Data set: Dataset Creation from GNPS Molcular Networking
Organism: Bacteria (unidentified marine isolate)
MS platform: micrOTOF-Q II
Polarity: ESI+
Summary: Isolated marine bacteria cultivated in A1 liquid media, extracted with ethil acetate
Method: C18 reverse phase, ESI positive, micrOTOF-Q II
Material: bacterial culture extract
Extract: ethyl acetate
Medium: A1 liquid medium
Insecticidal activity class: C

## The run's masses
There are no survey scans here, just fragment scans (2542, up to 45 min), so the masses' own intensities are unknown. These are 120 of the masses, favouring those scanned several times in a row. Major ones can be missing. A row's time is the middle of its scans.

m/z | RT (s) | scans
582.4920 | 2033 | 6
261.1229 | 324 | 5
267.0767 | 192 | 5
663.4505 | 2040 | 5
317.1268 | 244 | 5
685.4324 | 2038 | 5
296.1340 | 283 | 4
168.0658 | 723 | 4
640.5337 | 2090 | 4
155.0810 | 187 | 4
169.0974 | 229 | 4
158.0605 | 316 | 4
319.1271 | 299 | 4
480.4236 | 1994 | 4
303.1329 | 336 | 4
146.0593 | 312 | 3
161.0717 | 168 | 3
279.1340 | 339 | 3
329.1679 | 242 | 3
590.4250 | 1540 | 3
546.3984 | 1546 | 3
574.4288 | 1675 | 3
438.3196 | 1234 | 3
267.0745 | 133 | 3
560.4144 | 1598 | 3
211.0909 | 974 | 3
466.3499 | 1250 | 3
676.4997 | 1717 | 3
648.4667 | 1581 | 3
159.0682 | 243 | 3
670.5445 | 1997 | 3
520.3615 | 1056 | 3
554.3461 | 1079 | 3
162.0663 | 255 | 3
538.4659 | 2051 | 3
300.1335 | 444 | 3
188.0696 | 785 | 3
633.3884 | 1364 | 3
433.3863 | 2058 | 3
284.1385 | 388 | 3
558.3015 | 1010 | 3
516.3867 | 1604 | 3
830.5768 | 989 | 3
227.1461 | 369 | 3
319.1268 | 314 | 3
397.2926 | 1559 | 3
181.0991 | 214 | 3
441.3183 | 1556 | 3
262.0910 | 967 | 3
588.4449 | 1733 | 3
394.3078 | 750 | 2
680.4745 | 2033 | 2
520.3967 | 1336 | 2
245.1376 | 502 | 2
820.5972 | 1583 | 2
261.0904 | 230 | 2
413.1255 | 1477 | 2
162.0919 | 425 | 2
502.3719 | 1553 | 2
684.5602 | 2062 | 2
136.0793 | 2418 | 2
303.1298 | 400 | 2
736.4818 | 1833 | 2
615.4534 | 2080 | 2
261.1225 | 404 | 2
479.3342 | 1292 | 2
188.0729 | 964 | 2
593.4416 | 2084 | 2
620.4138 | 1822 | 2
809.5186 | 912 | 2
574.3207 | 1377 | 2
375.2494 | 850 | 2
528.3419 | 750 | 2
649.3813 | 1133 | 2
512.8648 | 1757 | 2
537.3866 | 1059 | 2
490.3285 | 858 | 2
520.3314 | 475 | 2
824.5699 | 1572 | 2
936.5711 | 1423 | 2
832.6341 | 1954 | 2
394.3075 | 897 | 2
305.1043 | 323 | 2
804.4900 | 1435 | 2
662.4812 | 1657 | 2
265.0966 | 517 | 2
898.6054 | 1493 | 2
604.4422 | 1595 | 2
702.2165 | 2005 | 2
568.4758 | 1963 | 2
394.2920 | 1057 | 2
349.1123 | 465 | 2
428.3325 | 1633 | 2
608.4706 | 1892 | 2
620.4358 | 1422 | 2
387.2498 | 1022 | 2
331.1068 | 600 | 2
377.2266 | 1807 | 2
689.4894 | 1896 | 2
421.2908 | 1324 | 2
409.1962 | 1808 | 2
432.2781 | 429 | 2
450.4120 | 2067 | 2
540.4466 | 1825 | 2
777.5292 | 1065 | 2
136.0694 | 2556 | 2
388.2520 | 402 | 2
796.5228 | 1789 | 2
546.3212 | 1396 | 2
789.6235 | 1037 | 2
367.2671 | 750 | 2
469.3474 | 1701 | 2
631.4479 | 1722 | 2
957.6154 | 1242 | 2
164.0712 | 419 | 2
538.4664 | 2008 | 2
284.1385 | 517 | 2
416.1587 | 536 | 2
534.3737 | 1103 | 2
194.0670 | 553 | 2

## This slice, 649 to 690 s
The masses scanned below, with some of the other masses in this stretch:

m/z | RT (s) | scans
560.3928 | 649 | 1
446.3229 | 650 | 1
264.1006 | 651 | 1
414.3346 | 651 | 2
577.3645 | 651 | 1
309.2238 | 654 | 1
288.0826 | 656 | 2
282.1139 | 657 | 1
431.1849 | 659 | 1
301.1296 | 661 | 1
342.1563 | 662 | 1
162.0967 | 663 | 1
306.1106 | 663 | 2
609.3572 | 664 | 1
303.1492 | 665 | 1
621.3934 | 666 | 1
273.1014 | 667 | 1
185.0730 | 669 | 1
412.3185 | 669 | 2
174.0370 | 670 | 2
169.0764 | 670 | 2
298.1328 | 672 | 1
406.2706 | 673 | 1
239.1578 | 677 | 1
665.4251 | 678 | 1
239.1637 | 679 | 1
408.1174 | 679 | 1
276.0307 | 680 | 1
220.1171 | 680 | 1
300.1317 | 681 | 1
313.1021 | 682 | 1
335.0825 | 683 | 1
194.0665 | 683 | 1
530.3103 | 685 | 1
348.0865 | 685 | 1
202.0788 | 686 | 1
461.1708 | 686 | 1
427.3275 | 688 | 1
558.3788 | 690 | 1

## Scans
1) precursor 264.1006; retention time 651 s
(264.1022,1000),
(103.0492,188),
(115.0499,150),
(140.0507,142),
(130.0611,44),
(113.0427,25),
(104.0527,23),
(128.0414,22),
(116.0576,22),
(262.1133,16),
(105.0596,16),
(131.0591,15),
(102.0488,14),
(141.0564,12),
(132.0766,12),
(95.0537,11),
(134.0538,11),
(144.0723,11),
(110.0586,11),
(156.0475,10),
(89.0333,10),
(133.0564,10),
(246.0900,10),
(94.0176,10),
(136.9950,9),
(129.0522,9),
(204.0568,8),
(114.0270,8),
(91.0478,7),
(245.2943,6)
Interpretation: Candidate ion formulas, none certain: C9H18N3O4S+ 0.41. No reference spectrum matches.

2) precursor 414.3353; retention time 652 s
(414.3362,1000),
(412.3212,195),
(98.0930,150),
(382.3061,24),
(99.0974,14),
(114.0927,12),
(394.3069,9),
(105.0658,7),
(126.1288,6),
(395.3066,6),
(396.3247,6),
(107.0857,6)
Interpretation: C27H44NO2+; most likely C27H43NO2 as [M+H]+. No structure assigned.

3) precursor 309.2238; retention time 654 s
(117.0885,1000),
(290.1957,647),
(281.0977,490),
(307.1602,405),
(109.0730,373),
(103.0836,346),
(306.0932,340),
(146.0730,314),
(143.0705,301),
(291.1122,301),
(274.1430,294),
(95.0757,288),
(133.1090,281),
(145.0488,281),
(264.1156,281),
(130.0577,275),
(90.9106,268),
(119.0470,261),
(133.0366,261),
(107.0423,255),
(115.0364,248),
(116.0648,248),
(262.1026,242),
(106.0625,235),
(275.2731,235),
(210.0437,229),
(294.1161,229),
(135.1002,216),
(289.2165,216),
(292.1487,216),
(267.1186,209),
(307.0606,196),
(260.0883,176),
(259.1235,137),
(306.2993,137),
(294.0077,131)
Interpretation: Neutral losses: HF to 289.2165. Fragments with one fitting formula: 135.1002 C6H15O3+. Formula: undetermined. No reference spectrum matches.

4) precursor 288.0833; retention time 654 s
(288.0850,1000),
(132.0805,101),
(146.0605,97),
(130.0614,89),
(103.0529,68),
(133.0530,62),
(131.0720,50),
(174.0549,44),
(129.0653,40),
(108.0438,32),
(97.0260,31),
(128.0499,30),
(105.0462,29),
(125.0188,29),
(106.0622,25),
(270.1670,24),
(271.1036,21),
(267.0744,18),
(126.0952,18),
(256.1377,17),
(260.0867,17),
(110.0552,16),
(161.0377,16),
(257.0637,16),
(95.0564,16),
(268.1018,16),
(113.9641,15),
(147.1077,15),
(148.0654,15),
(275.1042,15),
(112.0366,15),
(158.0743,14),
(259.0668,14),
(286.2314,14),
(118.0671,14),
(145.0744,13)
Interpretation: Likely 2-(2,4-difluorophenoxy)-1-methylindole-3-carbaldehyde, Cn1c(Oc2ccc(F)cc2F)c(C=O)c2ccccc21 (C16H11F2NO2, [M+H]+).

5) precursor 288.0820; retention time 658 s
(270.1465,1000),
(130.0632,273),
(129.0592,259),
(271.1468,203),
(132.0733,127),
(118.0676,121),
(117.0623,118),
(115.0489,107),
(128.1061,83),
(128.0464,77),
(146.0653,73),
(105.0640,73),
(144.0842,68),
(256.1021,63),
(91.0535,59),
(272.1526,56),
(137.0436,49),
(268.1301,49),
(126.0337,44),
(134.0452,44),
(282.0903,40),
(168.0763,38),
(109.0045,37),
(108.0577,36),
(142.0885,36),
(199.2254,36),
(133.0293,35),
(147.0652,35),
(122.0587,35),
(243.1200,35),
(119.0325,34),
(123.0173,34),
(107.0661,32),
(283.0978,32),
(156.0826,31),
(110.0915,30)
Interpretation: Best ion formula, uncertain: C16H12F2NO2+. A better scan would help confirm this.

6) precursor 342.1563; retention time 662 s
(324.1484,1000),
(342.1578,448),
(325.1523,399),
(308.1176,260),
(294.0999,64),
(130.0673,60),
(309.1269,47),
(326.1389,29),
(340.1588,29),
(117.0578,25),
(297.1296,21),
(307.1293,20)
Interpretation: Candidate ion formulas, none certain: C13H28NO7S+ 0.08. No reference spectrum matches.

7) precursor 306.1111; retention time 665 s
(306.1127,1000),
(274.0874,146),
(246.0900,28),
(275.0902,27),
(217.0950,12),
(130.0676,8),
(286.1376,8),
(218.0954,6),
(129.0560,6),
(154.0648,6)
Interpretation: Best ion formula, uncertain: C19H16NO3+. (p = 0.51).
Peak assignments:
- 218.0954 = C16H12N+ (C3H4O3 lost)
- 246.0900 = C17H12NO+ (C2H4O2 lost)
- 274.0874 = C18H12NO2+ (CH4O lost)
- 306.1127 = C19H16NO3+ precursor

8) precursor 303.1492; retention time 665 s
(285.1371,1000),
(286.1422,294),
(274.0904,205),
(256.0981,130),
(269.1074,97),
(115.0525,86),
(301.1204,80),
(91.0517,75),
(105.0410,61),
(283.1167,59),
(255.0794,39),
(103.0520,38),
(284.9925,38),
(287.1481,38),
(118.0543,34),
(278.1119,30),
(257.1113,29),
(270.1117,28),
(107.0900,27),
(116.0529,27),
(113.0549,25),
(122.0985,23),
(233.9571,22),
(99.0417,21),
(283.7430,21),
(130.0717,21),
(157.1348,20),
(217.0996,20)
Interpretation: Best ion formula, uncertain: C20H19N2O+. (p = 0.60).
Peak assignments:
- 115.0525 = C9H7+
- 269.1074 = C19H13N2+
- 285.1371 = C20H17N2+ (H2O lost)

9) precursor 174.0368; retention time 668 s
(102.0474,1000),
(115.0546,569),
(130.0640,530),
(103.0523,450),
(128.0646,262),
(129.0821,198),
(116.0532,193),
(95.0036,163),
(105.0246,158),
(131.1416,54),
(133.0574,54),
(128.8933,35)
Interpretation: Candidate ion formulas, none certain: C10H8NS+ 0.91. If C10H8NS+: assigned product ions: 130.0640 C9H8N+, 115.0546 C9H7+. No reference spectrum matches.

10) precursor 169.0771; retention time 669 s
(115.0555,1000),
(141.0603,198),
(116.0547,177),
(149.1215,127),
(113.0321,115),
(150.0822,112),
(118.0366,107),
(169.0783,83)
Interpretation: C11H9N2+; most likely C11H8N2 as [M+H]+. No structure assigned. A better scan would help confirm this. (p = 0.74).
Peak assignments:
- 115.0555 = C9H7+ (C2H2N2 lost)
Chance of each structure for C11H8N2 [M+H]+:
- 24% Norharman, c1ccc2c(c1)[nH]c1cnccc12
- 4% Carboline, c1ccc2c(c1)[nH]c1ncccc12
- 72% none of these

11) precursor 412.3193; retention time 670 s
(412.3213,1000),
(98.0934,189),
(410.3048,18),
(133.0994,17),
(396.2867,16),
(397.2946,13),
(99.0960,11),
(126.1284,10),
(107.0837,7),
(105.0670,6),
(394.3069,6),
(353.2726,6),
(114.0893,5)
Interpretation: Ion formula C27H42NO2+; adduct and structure open.

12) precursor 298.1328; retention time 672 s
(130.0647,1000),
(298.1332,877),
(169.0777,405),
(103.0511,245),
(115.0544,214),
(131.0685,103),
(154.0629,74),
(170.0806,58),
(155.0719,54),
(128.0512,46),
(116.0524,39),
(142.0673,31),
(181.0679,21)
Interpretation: Formula: undetermined. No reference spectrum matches.

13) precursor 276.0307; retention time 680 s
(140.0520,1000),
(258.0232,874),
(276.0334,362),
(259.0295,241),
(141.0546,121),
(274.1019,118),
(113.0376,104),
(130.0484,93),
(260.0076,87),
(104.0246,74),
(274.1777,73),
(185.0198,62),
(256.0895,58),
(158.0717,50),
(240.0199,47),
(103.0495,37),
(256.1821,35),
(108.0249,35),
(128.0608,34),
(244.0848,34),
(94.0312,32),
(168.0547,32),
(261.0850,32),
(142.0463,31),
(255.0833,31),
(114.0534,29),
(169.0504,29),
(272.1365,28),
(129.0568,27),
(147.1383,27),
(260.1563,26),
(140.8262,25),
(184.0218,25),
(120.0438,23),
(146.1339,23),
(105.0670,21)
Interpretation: Candidate ion formulas, none certain: C13H10NO4S+ 0.17. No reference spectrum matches.

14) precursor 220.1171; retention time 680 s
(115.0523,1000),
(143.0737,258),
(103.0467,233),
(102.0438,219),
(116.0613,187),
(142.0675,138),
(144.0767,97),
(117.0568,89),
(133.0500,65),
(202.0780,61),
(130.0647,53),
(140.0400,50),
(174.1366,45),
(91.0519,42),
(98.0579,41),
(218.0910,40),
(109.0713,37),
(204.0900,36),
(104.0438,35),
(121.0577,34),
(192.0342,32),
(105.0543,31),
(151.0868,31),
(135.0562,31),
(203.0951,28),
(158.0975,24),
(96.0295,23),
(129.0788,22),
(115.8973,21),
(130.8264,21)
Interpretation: Neutral losses: C6H6 to 142.0675. Candidate ion formulas, none certain: C13H18NS+ 0.35; C9H18NO5+ 0.17. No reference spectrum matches.

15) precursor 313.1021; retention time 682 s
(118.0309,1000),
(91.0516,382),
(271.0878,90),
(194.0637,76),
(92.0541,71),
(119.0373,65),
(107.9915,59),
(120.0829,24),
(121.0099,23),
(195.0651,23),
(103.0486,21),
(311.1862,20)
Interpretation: Candidate ion formulas, none certain: C17H17N2O2S+ 0.15. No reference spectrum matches.

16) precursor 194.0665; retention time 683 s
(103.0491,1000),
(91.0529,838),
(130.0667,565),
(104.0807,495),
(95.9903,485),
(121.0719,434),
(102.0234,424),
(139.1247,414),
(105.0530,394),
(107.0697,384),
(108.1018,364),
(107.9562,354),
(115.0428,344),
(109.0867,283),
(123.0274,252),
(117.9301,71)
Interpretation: Fragments with one fitting formula: 105.0530 C4H9O3+, 104.0807 C3H10N3O+. Formula: undetermined. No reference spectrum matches.

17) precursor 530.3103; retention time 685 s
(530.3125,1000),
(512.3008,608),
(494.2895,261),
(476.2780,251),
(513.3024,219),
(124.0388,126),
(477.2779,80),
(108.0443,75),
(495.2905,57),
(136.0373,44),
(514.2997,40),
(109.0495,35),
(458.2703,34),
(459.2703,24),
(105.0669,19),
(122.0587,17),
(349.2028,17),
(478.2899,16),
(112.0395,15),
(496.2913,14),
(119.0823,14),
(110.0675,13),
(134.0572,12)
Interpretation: Neutral losses: H2O to 512.3008, 2 H2O to 494.2895, 3 H2O to 476.2780. Candidate ion formulas, none certain: C30H44NO7+ 0.54; C28H45NNaO7+ 0.40. If C30H44NO7+: peaks explained: 512.3008 C30H42NO6+, 494.2895 C30H40NO5+, 477.2779 C27H41O7+, 476.2780 C30H38NO4+, 458.2703 C30H36NO3+, 136.0373 C7H6NO2+, 124.0388 C6H6NO2+, 108.0443 C6H6NO+. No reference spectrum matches.

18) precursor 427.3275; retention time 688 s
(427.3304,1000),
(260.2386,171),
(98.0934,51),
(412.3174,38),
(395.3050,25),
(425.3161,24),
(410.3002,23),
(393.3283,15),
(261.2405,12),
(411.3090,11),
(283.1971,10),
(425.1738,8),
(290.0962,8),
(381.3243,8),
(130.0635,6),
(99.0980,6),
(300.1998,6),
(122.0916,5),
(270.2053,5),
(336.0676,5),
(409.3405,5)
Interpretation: Neutral losses: NH3 to 410.3002. Candidate ion formulas, none certain: C27H43N2O2+ 0.47; C22H43N4O4+ 0.41. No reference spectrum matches.

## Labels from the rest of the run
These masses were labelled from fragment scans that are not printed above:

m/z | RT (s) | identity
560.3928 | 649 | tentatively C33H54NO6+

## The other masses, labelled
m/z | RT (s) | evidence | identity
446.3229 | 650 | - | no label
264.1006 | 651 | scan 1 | no label
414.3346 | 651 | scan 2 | probably C27H43NO2 [M+H]+
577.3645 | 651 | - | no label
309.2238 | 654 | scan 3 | no label
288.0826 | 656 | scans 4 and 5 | likely 2-(2,4-difluorophenoxy)-1-methylindole-3-carbaldehyde, C16H11F2NO2 [M+H]+
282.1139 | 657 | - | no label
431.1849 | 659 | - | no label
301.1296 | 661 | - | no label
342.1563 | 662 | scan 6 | no label
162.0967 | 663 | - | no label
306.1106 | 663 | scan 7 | tentatively C19H16NO3+
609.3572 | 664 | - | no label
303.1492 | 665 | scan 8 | tentatively C20H19N2O+
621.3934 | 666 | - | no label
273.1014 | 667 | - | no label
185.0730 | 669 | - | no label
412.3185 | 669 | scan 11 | probably C27H42NO2+
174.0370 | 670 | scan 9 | no label
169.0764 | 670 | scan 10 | probably C11H8N2 [M+H]+
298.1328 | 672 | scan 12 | no label
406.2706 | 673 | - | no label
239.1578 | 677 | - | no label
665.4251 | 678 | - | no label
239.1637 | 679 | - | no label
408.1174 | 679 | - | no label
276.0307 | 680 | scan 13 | no label
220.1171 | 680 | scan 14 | no label
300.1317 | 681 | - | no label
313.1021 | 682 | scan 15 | no label
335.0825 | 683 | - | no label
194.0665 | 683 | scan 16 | no label
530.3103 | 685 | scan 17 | no label
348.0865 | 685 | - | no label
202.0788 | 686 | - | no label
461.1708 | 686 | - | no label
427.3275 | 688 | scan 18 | no label
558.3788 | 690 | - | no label